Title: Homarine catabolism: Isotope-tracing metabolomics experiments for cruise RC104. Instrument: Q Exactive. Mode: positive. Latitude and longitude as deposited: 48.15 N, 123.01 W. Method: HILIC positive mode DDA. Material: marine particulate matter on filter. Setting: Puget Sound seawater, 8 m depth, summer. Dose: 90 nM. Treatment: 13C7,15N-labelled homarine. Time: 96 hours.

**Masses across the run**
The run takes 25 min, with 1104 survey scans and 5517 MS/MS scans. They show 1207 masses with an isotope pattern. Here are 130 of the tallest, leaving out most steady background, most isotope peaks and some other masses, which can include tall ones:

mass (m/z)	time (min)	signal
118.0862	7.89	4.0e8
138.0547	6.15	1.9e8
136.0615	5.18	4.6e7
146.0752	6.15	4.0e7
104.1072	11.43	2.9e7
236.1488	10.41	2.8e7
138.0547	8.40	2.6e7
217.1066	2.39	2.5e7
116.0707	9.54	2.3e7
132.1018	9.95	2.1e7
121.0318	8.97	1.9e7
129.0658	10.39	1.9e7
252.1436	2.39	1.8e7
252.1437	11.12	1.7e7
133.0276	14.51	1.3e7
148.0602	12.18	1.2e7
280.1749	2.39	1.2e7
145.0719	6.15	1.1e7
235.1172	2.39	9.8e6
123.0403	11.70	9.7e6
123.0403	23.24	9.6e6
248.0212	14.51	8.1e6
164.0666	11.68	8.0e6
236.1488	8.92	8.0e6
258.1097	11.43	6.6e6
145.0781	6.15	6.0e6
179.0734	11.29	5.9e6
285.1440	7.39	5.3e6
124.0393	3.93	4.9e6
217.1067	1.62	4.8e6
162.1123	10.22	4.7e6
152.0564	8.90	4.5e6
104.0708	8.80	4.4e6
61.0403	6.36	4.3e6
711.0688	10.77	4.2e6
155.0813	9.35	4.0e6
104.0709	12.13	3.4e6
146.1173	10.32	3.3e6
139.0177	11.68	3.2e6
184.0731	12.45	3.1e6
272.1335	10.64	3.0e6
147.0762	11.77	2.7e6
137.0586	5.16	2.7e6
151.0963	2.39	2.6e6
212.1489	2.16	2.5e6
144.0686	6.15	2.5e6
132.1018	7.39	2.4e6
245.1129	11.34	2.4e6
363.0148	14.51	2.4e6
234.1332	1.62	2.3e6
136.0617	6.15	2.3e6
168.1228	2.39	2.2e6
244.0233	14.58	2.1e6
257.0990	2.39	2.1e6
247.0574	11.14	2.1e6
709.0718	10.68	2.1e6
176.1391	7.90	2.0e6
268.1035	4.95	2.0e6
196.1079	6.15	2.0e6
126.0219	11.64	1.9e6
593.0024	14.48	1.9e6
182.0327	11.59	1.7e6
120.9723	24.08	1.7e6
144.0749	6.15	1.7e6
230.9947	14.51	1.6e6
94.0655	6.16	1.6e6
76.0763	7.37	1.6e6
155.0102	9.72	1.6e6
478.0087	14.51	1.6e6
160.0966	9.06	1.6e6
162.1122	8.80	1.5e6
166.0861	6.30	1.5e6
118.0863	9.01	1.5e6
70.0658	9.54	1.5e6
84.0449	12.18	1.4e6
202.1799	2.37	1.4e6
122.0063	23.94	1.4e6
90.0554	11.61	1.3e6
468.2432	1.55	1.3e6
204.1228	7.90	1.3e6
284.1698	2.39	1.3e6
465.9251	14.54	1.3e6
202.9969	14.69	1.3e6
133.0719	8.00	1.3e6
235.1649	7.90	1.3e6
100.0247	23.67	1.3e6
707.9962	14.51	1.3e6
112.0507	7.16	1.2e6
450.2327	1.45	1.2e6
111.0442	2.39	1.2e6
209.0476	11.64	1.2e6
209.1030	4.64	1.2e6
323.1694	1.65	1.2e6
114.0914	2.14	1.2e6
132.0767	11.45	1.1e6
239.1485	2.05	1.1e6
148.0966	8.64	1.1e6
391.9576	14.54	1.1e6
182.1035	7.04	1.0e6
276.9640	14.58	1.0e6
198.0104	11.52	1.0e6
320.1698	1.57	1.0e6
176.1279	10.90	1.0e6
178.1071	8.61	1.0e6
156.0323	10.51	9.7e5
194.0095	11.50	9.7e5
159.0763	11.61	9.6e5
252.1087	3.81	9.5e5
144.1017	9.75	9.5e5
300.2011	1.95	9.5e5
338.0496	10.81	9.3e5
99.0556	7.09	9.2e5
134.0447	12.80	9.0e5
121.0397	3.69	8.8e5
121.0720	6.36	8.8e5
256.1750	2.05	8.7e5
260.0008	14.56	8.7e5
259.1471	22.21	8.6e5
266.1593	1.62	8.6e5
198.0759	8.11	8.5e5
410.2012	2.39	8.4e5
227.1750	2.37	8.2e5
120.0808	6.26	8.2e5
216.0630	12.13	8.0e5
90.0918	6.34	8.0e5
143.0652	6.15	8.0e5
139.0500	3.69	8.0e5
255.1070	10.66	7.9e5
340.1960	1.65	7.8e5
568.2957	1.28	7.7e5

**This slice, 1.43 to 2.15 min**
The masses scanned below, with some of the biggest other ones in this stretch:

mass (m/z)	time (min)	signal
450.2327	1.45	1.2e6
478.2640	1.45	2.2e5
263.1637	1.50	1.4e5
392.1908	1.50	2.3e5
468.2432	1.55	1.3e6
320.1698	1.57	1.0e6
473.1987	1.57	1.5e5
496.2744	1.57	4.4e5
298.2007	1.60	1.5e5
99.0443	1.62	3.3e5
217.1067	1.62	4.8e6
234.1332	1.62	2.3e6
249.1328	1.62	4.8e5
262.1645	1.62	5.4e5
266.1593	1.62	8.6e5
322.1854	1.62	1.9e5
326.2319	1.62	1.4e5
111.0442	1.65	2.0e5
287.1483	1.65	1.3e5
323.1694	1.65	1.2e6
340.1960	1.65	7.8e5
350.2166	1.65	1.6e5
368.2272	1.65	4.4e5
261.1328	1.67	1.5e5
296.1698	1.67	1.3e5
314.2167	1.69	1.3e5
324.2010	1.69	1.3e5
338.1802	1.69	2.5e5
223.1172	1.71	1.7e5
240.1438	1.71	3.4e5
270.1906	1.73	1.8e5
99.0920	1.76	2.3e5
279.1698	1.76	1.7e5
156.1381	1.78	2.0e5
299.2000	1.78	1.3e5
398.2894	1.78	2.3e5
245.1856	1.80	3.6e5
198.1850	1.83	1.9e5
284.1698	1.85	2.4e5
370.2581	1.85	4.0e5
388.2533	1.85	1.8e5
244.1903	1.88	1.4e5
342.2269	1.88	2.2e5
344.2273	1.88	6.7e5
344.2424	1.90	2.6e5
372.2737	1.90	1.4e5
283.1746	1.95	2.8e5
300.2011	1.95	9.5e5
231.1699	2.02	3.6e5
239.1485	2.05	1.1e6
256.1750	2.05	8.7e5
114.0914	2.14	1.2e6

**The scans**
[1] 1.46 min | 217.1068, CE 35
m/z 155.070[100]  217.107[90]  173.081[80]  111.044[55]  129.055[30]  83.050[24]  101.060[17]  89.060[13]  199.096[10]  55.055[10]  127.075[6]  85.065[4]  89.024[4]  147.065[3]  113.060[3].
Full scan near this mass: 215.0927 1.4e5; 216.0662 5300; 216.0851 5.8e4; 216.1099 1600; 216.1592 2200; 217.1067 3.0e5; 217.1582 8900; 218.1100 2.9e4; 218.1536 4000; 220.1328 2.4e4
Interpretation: [M+H]+ of C10H16O5; best candidate, uncertain: Lactone G (AA-DEG), O=C1CCCCC(=O)OCCOCCO1.
Structure candidates for C10H16O5 [M+H]+, most likely first: Lactone G (AA-DEG), O=C1CCCCC(=O)OCCOCCO1 (0.62); other (0.38)
Fragment ions: 55.055 = C4H7+ (C6H10O5 lost); 83.050 = C5H7O+ (C5H10O4 lost); 89.060 = C4H9O2+ (C6H8O3 lost); 101.060 = C5H9O2+ (C5H8O3 lost); 111.044 = C6H7O2+ (C4H10O3 lost); 127.075 = C7H11O2+ (C3H6O3 lost); 129.055 = C6H9O3+ (C4H8O2 lost); 155.070 = C8H11O3+ (C2H6O2 lost); 173.081 = C8H13O4+ (C2H4O lost); 199.096 = C10H15O4+ (H2O lost); 217.107 = C10H17O5+ (precursor)

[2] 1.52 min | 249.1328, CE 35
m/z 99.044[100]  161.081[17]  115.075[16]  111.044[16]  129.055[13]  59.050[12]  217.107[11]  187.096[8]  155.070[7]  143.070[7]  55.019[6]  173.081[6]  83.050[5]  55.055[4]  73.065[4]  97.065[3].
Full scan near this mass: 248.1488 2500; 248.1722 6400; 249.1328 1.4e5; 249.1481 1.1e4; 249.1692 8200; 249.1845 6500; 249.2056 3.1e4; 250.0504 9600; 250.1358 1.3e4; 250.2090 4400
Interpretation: Likely formula C11H20O6 ([M+H]+, ion C11H21O6+).
Structure candidates for C11H20O6 [M+H]+, most likely first: 2-[2-[2-(2-hydroxyethoxy)ethoxy]ethoxy]ethyl prop-2-enoate, C=CC(=O)OCCOCCOCCOCCO (0.49); C=CC(=O)OCCOC(C)C(CO)(CO)CO (0.07); other (0.44)
Fragment ions: 55.019 = C3H3O+ (C8H18O5 lost); 59.050 = C3H7O+ (C8H14O5 lost); 83.050 = C5H7O+ (C6H14O5 lost); 99.044 = C5H7O2+ (C6H14O4 lost); 111.044 = C6H7O2+; 115.075 = C6H11O2+ (C5H10O4 lost); 129.055 = C6H9O3+ (C5H12O3 lost); 143.070 = C7H11O3+ (C4H10O3 lost); 155.070 = C8H11O3+; 161.081 = C7H13O4+ (C4H8O2 lost); 173.081 = C8H13O4+ (C3H8O2 lost); 187.096 = C9H15O4+ (C2H6O2 lost); 217.107 = C10H17O5+ (CH4O lost)

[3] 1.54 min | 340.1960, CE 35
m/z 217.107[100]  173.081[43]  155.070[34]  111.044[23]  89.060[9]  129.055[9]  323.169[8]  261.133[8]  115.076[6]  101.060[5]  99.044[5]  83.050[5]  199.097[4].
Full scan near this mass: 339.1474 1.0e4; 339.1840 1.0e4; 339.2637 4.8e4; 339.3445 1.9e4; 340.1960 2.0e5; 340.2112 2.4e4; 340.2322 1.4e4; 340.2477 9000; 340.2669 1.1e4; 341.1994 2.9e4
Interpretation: Likely formula C14H26O8 ([M+NH4]+, ion C14H30NO8+). Some main peaks are unassigned, so the spectrum may be mixed.

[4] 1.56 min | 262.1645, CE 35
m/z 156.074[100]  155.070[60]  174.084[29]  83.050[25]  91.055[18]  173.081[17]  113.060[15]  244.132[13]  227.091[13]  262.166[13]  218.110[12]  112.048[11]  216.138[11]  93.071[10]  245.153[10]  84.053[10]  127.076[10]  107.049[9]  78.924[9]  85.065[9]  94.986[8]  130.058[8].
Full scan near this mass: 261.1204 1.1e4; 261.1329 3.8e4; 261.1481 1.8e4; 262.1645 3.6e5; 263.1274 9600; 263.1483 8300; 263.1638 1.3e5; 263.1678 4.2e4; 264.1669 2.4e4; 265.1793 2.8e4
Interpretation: The ion is C12H24NO5+. This ion alone may not settle the call. Some main peaks are unassigned, so the spectrum may be mixed.

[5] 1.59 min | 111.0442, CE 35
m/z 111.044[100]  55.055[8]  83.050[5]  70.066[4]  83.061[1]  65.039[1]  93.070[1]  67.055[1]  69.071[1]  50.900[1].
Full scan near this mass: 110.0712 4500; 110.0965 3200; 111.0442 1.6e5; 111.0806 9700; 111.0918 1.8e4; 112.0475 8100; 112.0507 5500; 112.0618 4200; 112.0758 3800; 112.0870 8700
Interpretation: Appears at about the same time as scan 1, whose fragments include this mass, so it may be a piece formed before the scan. Going by this scan only: Losses from the precursor: CO to 83.050, CO2 to 67.055, CH2O2 to 65.039. Low-mass fragments fit 83.050 C5H7O+, 67.055 C5H7+, 65.039 C5H5+. No confident formula. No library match.

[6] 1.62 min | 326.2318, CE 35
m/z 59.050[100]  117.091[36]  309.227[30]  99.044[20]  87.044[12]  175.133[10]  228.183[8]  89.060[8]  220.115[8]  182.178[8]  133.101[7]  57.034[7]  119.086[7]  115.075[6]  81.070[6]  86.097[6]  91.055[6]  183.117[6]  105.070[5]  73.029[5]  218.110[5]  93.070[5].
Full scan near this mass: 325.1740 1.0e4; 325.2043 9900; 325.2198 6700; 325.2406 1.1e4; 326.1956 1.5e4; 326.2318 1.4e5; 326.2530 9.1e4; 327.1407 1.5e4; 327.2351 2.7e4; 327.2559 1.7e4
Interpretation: Likely formula C18H28O4 ([M+NH4]+, ion C18H32NO4+).
Fragment ions: 57.034 = C3H5O+; 59.050 = C3H7O+; 73.029 = C3H5O2+; 81.070 = C6H9+; 87.044 = C4H7O2+; 91.055 = C7H7+; 93.070 = C7H9+; 99.044 = C5H7O2+; 105.070 = C8H9+; 115.075 = C6H11O2+; 117.091 = C6H13O2+; 119.086 = C9H11+; 133.101 = C10H13+ (C8H19NO4 lost); 175.133 = C9H19O3+ (C9H13NO lost)

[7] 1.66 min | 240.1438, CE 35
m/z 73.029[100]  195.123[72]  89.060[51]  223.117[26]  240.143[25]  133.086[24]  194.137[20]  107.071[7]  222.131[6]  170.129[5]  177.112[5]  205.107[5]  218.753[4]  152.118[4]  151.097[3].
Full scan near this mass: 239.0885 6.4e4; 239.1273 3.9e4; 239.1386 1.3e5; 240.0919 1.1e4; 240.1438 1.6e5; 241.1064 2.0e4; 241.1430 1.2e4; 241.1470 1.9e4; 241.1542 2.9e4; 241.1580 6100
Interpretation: [M+NH4]+ of C9H18O6, probably 2-[2-[2-(2-hydroxyethoxy)ethoxy]ethoxy]ethyl formate, O=COCCOCCOCCOCCO.
Structure candidates for C9H18O6 [M+NH4]+, most likely first: 2-[2-[2-(2-hydroxyethoxy)ethoxy]ethoxy]ethyl formate, O=COCCOCCOCCOCCO (0.74); other (0.26)
Fragment ions: 73.029 = C3H5O2+; 89.060 = C4H9O2+ (C5H13NO4 lost); 107.071 = C4H11O3+ (C5H11NO3 lost); 133.086 = C6H13O3+ (C3H9NO3 lost); 177.112 = C8H17O4+ (CH5NO2 lost); 195.123 = C8H19O5+ (CH3NO lost); 205.107 = C9H17O5+ (H2O + NH3 lost); 223.117 = C9H19O6+ (NH3 lost); 240.143 = C9H22NO6+ (precursor)

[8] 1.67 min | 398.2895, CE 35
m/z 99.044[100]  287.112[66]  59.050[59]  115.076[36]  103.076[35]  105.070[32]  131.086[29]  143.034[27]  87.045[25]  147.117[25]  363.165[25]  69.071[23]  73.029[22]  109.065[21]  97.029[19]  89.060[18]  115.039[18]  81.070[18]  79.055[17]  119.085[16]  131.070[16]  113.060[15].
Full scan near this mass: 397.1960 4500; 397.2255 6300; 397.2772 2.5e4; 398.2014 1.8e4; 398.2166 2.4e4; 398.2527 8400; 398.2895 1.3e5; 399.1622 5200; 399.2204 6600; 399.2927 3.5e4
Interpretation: Likely formula C22H36O5 ([M+NH4]+, ion C22H40NO5+).
Fragment ions: 59.050 = C3H7O+; 69.071 = C5H9+; 73.029 = C3H5O2+; 79.055 = C6H7+; 81.070 = C6H9+; 87.045 = C4H7O2+; 97.029 = C5H5O2+; 99.044 = C5H7O2+; 103.076 = C5H11O2+; 105.070 = C8H9+; 109.065 = C7H9O+; 113.060 = C6H9O2+; 115.039 = C5H7O3+; 115.076 = C6H11O2+; 119.085 = C9H11+; 131.070 = C6H11O3+; 131.086 = C10H11+; 143.034 = C6H7O4+; 147.117 = C11H15+

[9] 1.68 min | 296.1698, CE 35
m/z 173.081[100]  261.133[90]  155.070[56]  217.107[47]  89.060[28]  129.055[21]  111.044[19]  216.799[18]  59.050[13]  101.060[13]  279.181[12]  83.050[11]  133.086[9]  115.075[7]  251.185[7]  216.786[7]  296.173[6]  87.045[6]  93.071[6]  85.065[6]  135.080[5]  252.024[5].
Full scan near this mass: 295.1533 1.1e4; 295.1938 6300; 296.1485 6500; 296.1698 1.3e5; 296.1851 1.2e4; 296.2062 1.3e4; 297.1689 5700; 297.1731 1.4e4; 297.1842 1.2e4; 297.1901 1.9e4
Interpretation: The ion is C12H26NO7+.
Fragment ions: 59.050 = C3H7O+; 83.050 = C5H7O+; 85.065 = C5H9O+; 87.045 = C4H7O2+; 89.060 = C4H9O2+; 93.071 = C7H9+; 101.060 = C5H9O2+ (C7H17NO5 lost); 111.044 = C6H7O2+; 115.075 = C6H11O2+ (C6H15NO5 lost); 129.055 = C6H9O3+; 133.086 = C6H13O3+ (C6H13NO4 lost); 135.080 = C9H11O+; 155.070 = C8H11O3+; 217.107 = C10H17O5+; 261.133 = C12H21O6+ (H2O + NH3 lost); 296.173 = C12H26NO7+ (precursor)

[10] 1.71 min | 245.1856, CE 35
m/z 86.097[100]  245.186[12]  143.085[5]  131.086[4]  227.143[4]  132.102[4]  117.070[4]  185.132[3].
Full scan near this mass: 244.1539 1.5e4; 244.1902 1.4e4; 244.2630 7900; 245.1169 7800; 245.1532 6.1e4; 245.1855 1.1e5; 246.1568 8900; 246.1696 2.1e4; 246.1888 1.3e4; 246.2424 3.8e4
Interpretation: Likely formula C12H24N2O3 ([M+H]+, ion C12H25N2O3+).
Structure candidates for C12H24N2O3 [M+H]+, most likely first: Isoleucylisoleucine, CCC(C)C(N)C(=O)NC(C(=O)O)C(C)CC (0.06); Leucylleucine, CC(C)CC(N)C(=O)NC(CC(C)C)C(=O)O (0.05); H-Leu-Ile-OH, CCC(C)C(NC(=O)C(N)CC(C)C)C(=O)O (0.05); H-Ile-Leu-OH, CCC(C)C(N)C(=O)NC(CC(C)C)C(=O)O (0.04); other (0.80)
Fragment ions: 86.097 = C5H12N+ (C7H13NO3 lost); 131.086 = C10H11+; 245.186 = C12H25N2O3+ (precursor)

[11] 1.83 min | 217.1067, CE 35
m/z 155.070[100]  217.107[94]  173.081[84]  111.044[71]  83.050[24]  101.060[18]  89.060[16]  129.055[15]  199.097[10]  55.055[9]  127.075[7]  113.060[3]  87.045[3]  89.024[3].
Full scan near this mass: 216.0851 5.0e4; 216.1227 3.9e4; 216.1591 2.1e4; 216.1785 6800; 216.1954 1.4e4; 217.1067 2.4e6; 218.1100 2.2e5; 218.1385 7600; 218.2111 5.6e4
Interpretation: The ion is C10H17O5+.
Fragment ions: 55.055 = C4H7+ (C6H10O5 lost); 83.050 = C5H7O+ (C5H10O4 lost); 89.060 = C4H9O2+ (C6H8O3 lost); 101.060 = C5H9O2+ (C5H8O3 lost); 111.044 = C6H7O2+ (C4H10O3 lost); 127.075 = C7H11O2+ (C3H6O3 lost); 129.055 = C6H9O3+ (C4H8O2 lost); 155.070 = C8H11O3+ (C2H6O2 lost); 173.081 = C8H13O4+ (C2H4O lost); 199.097 = C10H15O4+ (H2O lost); 217.107 = C10H17O5+ (precursor)

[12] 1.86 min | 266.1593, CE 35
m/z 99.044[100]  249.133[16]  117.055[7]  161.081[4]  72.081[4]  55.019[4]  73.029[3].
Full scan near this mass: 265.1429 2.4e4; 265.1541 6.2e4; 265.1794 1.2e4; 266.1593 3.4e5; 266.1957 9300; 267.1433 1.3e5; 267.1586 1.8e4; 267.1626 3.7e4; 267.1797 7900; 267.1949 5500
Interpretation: This mass peaks at the same time as that of scan 2, and the two masses fit one molecule, C11H20O6, as [M+H]+ there and [M+NH4]+ here. So this ion is probably C11H24NO6+.
Fragment ions: 99.044 = C5H7O2+; 117.055 = C5H9O3+ (C6H15NO3 lost); 161.081 = C7H13O4+ (C4H11NO2 lost); 249.133 = C11H21O6+ (NH3 lost)

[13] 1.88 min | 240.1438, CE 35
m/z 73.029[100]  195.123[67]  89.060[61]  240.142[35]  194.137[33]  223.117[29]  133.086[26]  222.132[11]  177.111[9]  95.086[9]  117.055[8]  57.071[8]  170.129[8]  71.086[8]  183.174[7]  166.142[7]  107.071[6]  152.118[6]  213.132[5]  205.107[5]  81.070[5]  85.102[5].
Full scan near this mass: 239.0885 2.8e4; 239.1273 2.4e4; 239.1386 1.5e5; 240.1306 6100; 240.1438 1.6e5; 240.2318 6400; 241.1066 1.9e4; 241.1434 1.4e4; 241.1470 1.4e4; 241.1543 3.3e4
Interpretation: [M+NH4]+ of C9H18O6, probably 2-[2-[2-(2-hydroxyethoxy)ethoxy]ethoxy]ethyl formate, O=COCCOCCOCCOCCO.
Structure candidates for C9H18O6 [M+NH4]+, most likely first: 2-[2-[2-(2-hydroxyethoxy)ethoxy]ethoxy]ethyl formate, O=COCCOCCOCCOCCO (0.74); other (0.26)
Fragment ions: 57.071 = C4H9+ (C5H13NO6 lost); 71.086 = C5H11+ (C4H11NO6 lost); 73.029 = C3H5O2+; 81.070 = C6H9+; 85.102 = C6H13+ (C3H9NO6 lost); 89.060 = C4H9O2+ (C5H13NO4 lost); 95.086 = C7H11+; 107.071 = C4H11O3+ (C5H11NO3 lost); 117.055 = C5H9O3+; 133.086 = C6H13O3+ (C3H9NO3 lost); 195.123 = C8H19O5+ (CH3NO lost); 205.107 = C9H17O5+ (H2O + NH3 lost); 223.117 = C9H19O6+ (NH3 lost); 240.142 = C9H22NO6+ (precursor)

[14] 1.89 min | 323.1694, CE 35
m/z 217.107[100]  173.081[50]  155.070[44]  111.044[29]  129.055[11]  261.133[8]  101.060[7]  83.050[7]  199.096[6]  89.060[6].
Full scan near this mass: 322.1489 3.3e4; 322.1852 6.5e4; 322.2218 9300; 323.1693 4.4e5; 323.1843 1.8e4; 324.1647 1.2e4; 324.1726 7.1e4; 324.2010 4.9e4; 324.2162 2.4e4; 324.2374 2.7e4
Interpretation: This mass peaks at the same time as that of scan 3, and the two masses fit one molecule, C14H26O8, as [M+NH4]+ there and [M+H]+ here. [M+H]+ of C14H26O8, probably bis[2-(2-hydroxyethoxy)ethyl] hexanedioate, O=C(CCCCC(=O)OCCOCCO)OCCOCCO. Class: Fatty Acyls.
Structure candidates for C14H26O8 [M+H]+, most likely first: bis[2-(2-hydroxyethoxy)ethyl] hexanedioate, O=C(CCCCC(=O)OCCOCCO)OCCOCCO (0.73); other (0.27)
Fragment ions: 83.050 = C5H7O+; 89.060 = C4H9O2+; 101.060 = C5H9O2+; 111.044 = C6H7O2+; 129.055 = C6H9O3+ (C8H18O5 lost); 155.070 = C8H11O3+; 173.081 = C8H13O4+ (C6H14O4 lost); 217.107 = C10H17O5+ (C4H10O3 lost); 261.133 = C12H21O6+ (C2H6O2 lost)

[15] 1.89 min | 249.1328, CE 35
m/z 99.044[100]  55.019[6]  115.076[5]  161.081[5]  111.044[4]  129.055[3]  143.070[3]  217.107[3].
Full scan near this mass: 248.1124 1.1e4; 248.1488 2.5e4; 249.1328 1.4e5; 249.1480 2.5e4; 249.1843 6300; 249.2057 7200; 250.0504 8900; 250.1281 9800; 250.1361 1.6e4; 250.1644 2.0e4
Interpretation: The ion is C11H21O6+.
Fragment ions: 55.019 = C3H3O+ (C8H18O5 lost); 99.044 = C5H7O2+ (C6H14O4 lost); 111.044 = C6H7O2+; 115.076 = C6H11O2+ (C5H10O4 lost); 161.081 = C7H13O4+ (C4H8O2 lost)

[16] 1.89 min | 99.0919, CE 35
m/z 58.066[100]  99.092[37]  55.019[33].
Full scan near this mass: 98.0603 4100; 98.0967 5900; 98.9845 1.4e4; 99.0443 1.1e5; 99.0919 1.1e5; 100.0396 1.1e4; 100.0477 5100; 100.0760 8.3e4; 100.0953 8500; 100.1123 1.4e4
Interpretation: Best ion formula, uncertain: C5H11N2+. The spectrum may be mixed.
Fragment ions: 58.066 = C3H8N+ (C2H3N lost); 99.092 = C5H11N2+ (precursor)

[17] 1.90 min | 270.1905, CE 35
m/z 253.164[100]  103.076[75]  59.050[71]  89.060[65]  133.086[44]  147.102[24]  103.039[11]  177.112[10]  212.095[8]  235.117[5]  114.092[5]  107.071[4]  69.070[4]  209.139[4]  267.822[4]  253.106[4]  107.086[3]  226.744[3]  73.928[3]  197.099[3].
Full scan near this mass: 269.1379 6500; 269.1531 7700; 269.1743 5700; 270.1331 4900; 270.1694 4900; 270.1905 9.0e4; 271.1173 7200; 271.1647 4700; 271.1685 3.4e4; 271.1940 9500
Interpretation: C11H24O6, seen as [M+NH4]+; assigned to 2,5,8,11,14-Pentaoxahexadecan-16-ol, COCCOCCOCCOCCOCCO.
Structure candidates for C11H24O6 [M+NH4]+, most likely first: 2,5,8,11,14-Pentaoxahexadecan-16-ol, COCCOCCOCCOCCOCCO (0.92); other (0.08)
Fragment ions: 59.050 = C3H7O+; 69.070 = C5H9+; 89.060 = C4H9O2+; 103.039 = C4H7O3+; 103.076 = C5H11O2+; 107.071 = C4H11O3+ (C7H17NO3 lost); 133.086 = C6H13O3+; 147.102 = C7H15O3+; 177.112 = C8H17O4+; 253.164 = C11H25O6+ (NH3 lost)

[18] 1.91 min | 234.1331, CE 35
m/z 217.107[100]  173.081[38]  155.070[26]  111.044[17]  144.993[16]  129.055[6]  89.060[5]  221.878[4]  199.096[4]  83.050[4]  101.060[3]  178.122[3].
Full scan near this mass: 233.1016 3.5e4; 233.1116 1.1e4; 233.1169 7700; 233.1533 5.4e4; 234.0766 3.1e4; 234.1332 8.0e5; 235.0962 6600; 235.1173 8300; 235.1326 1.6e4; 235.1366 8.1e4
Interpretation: This mass peaks at the same time as that of scan 1, and together they fit one molecule, C10H16O5, as [M+H]+ there and [M+NH4]+ here. That would make the ion C10H20NO5+.
Fragment ions: 89.060 = C4H9O2+ (C6H11NO3 lost); 111.044 = C6H7O2+; 129.055 = C6H9O3+ (C4H11NO2 lost); 155.070 = C8H11O3+; 173.081 = C8H13O4+ (C2H7NO lost); 217.107 = C10H17O5+ (NH3 lost)

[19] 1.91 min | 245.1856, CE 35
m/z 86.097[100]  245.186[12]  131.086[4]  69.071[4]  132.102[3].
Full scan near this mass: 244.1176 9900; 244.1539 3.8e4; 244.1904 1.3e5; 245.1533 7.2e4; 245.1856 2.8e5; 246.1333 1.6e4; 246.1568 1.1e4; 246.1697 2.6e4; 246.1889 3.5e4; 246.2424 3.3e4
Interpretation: Likely formula C12H24N2O3 ([M+H]+, ion C12H25N2O3+).
Structure candidates for C12H24N2O3 [M+H]+, most likely first: Isoleucylisoleucine, CCC(C)C(N)C(=O)NC(C(=O)O)C(C)CC (0.06); Leucylleucine, CC(C)CC(N)C(=O)NC(CC(C)C)C(=O)O (0.05); H-Leu-Ile-OH, CCC(C)C(NC(=O)C(N)CC(C)C)C(=O)O (0.05); H-Ile-Leu-OH, CCC(C)C(N)C(=O)NC(CC(C)C)C(=O)O (0.04); other (0.80)
Fragment ions: 86.097 = C5H12N+ (C7H13NO3 lost); 131.086 = C10H11+; 245.186 = C12H25N2O3+ (precursor)

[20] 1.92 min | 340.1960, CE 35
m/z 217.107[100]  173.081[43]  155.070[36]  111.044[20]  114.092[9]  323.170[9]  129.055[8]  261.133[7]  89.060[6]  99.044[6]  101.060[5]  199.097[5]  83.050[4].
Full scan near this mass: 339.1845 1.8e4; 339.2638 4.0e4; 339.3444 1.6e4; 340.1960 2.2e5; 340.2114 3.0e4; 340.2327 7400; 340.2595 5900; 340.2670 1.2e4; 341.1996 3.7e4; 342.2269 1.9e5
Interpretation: Appears at about the same time as scan 14, and the two masses fit one molecule, C14H26O8, as [M+H]+ there and [M+NH4]+ here. The ion is then C14H30NO8+.

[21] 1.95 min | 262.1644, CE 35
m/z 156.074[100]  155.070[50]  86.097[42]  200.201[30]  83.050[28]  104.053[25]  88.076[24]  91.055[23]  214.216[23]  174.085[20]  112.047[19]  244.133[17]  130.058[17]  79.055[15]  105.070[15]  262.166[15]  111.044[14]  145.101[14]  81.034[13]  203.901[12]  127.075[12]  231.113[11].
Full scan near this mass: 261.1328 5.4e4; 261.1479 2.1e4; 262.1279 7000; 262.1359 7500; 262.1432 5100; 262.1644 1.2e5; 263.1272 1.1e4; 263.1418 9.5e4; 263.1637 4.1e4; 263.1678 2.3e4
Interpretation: Best ion formula, uncertain: C12H24NO5+. This ion alone may not settle the call.

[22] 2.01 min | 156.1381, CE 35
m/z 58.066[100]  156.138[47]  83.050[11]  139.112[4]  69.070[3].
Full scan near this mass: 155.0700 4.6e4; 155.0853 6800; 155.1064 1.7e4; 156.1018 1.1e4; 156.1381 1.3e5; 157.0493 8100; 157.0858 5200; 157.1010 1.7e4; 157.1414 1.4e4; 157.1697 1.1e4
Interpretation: [M+H]+ of C9H17NO, probably Triacetonamine, CC1(C)CC(=O)CC(C)(C)N1.
Structure candidates for C9H17NO [M+H]+, most likely first: Triacetonamine, CC1(C)CC(=O)CC(C)(C)N1 (0.84); other (0.16)
Fragment ions: 58.066 = C3H8N+ (C6H10O lost); 83.050 = C5H7O+ (C4H11N lost); 156.138 = C9H18NO+ (precursor)

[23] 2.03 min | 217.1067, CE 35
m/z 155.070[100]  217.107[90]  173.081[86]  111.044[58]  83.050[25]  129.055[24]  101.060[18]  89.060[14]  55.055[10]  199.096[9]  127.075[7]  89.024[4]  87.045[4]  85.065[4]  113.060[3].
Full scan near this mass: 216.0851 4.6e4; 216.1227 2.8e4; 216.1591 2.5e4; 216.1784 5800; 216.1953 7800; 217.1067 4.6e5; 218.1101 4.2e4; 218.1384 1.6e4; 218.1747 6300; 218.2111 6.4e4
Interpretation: The ion is C10H17O5+.
Fragment ions: 55.055 = C4H7+ (C6H10O5 lost); 83.050 = C5H7O+ (C5H10O4 lost); 87.045 = C4H7O2+ (C6H10O3 lost); 89.024 = C3H5O3+ (C7H12O2 lost); 89.060 = C4H9O2+ (C6H8O3 lost); 101.060 = C5H9O2+ (C5H8O3 lost); 111.044 = C6H7O2+ (C4H10O3 lost); 127.075 = C7H11O2+ (C3H6O3 lost); 129.055 = C6H9O3+ (C4H8O2 lost); 155.070 = C8H11O3+ (C2H6O2 lost); 173.081 = C8H13O4+ (C2H4O lost); 199.096 = C10H15O4+ (H2O lost); 217.107 = C10H17O5+ (precursor)

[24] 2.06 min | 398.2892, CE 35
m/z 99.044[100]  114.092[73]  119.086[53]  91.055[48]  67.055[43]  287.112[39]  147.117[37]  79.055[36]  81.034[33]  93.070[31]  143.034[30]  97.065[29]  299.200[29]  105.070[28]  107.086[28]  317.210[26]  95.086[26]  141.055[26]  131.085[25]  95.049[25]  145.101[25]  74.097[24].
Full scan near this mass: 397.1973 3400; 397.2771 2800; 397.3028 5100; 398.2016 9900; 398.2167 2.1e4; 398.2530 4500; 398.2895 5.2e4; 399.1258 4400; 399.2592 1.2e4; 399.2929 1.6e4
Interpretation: Best ion formula, uncertain: C22H40NO5+.
Structure candidates for C22H36O5 [M+NH4]+, most likely first: Limaprost, CCCCC(C)CC(O)C=CC1C(O)CC(=O)C1CCCCC=CC(=O)O (0.12); other (0.88)
Fragment ions: 67.055 = C5H7+; 74.097 = C4H12N+; 79.055 = C6H7+; 81.034 = C5H5O+; 91.055 = C7H7+; 93.070 = C7H9+; 95.049 = C6H7O+; 95.086 = C7H11+; 97.065 = C6H9O+; 99.044 = C5H7O2+; 105.070 = C8H9+; 107.086 = C8H11+; 114.092 = C6H12NO+; 119.086 = C9H11+; 131.085 = C10H11+; 141.055 = C7H9O3+; 143.034 = C6H7O4+; 145.101 = C11H13+; 147.117 = C11H15+

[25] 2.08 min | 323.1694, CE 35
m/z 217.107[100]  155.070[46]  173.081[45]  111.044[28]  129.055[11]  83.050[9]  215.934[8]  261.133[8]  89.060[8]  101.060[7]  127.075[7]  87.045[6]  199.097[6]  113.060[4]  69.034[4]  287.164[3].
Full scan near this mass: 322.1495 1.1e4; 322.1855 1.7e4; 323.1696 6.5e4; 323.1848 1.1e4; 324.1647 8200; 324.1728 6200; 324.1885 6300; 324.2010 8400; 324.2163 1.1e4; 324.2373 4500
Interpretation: This mass peaks at the same time as that of scan 3, and together they fit one molecule, C14H26O8, as [M+NH4]+ there and [M+H]+ here. [M+H]+ of C14H26O8, probably bis[2-(2-hydroxyethoxy)ethyl] hexanedioate, O=C(CCCCC(=O)OCCOCCO)OCCOCCO.
Structure candidates for C14H26O8 [M+H]+, most likely first: bis[2-(2-hydroxyethoxy)ethyl] hexanedioate, O=C(CCCCC(=O)OCCOCCO)OCCOCCO (0.71); other (0.29)
Fragment ions: 83.050 = C5H7O+; 87.045 = C4H7O2+; 89.060 = C4H9O2+; 101.060 = C5H9O2+; 111.044 = C6H7O2+; 127.075 = C7H11O2+ (C7H16O6 lost); 129.055 = C6H9O3+ (C8H18O5 lost); 155.070 = C8H11O3+; 173.081 = C8H13O4+ (C6H14O4 lost); 217.107 = C10H17O5+ (C4H10O3 lost); 261.133 = C12H21O6+ (C2H6O2 lost)

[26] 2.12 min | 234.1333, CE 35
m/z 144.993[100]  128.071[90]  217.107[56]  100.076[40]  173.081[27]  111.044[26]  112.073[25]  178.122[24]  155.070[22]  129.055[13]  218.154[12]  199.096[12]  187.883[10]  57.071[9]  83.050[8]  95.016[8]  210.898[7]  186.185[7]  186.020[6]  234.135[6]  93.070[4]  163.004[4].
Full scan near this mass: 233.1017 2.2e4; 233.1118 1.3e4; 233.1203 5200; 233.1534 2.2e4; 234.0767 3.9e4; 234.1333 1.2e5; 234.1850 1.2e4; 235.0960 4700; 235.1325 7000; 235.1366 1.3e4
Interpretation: This mass peaks at the same time as that of scan 1, and the two masses fit one molecule, C10H16O5, as [M+H]+ there and [M+NH4]+ here. That would make the ion C10H20NO5+.
Fragment ions: 57.071 = C4H9+ (C6H11NO5 lost); 83.050 = C5H7O+ (C5H13NO4 lost); 93.070 = C7H9+; 111.044 = C6H7O2+; 129.055 = C6H9O3+ (C4H11NO2 lost); 155.070 = C8H11O3+; 173.081 = C8H13O4+ (C2H7NO lost); 199.096 = C10H15O4+ (H2O + NH3 lost); 217.107 = C10H17O5+ (NH3 lost); 234.135 = C10H20NO5+ (precursor)

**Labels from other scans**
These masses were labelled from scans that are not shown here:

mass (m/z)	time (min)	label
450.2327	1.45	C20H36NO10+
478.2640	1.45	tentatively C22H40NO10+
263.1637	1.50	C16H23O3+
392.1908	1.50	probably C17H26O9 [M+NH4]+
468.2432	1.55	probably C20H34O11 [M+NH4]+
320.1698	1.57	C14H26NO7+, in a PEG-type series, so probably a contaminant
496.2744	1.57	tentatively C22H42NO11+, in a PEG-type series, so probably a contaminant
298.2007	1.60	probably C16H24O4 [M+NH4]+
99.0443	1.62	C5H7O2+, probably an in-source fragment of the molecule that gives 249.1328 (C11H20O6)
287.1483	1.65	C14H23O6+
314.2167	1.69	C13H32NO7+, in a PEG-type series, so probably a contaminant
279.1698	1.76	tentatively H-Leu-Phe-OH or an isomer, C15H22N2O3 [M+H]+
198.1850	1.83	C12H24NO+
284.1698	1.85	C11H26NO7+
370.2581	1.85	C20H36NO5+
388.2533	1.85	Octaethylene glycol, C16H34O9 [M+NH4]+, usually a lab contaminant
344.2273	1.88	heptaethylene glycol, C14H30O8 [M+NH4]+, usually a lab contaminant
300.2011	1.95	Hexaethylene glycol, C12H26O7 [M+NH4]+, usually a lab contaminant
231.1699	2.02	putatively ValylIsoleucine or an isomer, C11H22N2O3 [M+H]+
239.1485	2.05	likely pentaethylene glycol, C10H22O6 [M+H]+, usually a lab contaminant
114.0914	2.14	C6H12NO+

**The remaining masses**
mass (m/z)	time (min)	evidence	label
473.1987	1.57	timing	probably [M+Na]+ of the molecule that gives 468.2432 (C20H34O11)
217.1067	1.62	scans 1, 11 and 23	tentatively Lactone G (AA-DEG), C10H16O5 [M+H]+, usually a lab contaminant
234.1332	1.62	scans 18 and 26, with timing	probably [M+NH4]+ of the molecule that gives 217.1067 (tentatively Lactone G (AA-DEG)), usually a lab contaminant
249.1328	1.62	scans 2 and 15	probably C11H20O6 [M+H]+
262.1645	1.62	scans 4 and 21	probably C12H24NO5+ (the spectrum may be mixed)
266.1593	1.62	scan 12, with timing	probably [M+NH4]+ of the molecule that gives 249.1328 (C11H20O6)
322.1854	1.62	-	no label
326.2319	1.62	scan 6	probably C18H28O4 [M+NH4]+
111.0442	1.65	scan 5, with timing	probably an in-source fragment of the molecule that gives 323.1694 (likely bis[2-(2-hydroxyethoxy)ethyl] hexanedioate), usually a lab contaminant
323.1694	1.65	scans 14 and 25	likely bis[2-(2-hydroxyethoxy)ethyl] hexanedioate, C14H26O8 [M+H]+, usually a lab contaminant
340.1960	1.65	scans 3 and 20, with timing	probably [M+NH4]+ of the molecule that gives 323.1694 (likely bis[2-(2-hydroxyethoxy)ethyl] hexanedioate), usually a lab contaminant
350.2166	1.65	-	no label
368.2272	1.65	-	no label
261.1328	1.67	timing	probably an in-source fragment of the molecule that gives 296.1698 (C12H26NO7+)
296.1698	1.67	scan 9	C12H26NO7+
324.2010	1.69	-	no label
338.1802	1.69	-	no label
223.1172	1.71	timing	probably [M+H]+ of the molecule that gives 240.1438 (C9H18O6), usually a lab contaminant
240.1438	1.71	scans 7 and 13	likely 2-[2-[2-(2-hydroxyethoxy)ethoxy]ethoxy]ethyl formate, C9H18O6 [M+NH4]+, usually a lab contaminant
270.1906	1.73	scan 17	2,5,8,11,14-Pentaoxahexadecan-16-ol, C11H24O6 [M+NH4]+, usually a lab contaminant
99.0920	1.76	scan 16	tentatively C5H11N2+ (the spectrum may be mixed)
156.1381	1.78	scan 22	likely Triacetonamine, C9H17NO [M+H]+, usually a lab contaminant
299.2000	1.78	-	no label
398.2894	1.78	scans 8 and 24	probably C22H36O5 [M+NH4]+
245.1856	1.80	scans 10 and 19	probably C12H24N2O3 [M+H]+
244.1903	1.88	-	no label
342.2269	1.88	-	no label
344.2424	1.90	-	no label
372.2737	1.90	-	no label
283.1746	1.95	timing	probably [M+H]+ of the molecule that gives 300.2011 (Hexaethylene glycol), usually a lab contaminant
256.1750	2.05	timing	probably [M+NH4]+ of the molecule that gives 239.1485 (likely pentaethylene glycol), usually a lab contaminant

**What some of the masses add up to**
- At 1.55 min, 2 masses probably come from one molecule, C20H34O11: 468.2432 [M+NH4]+ and 473.1987 [M+Na]+.
- At 1.62 min, 2 masses probably come from one molecule, tentatively Lactone G (AA-DEG) (C10H16O5), usually a lab contaminant: 217.1067 [M+H]+ and 234.1332 [M+NH4]+.
- At 1.62 min, 3 masses probably come from one molecule, C11H20O6: 249.1328 [M+H]+, 266.1593 [M+NH4]+ and 99.0443 fragment.
- At 1.65 min, 3 masses probably come from one molecule, likely bis[2-(2-hydroxyethoxy)ethyl] hexanedioate (C14H26O8), usually a lab contaminant: 323.1694 [M+H]+, 340.1960 [M+NH4]+ and 111.0442 fragment.
- At 1.71 min, 2 masses probably come from one molecule, likely 2-[2-[2-(2-hydroxyethoxy)ethoxy]ethoxy]ethyl formate (C9H18O6), usually a lab contaminant: 240.1438 [M+NH4]+ and 223.1172 [M+H]+.
- At 1.95 min, 2 masses probably come from one molecule, Hexaethylene glycol (C12H26O7), usually a lab contaminant: 300.2011 [M+NH4]+ and 283.1746 [M+H]+.
- At 2.05 min, 2 masses probably come from one molecule, likely pentaethylene glycol (C10H22O6), usually a lab contaminant: 239.1485 [M+H]+ and 256.1750 [M+NH4]+.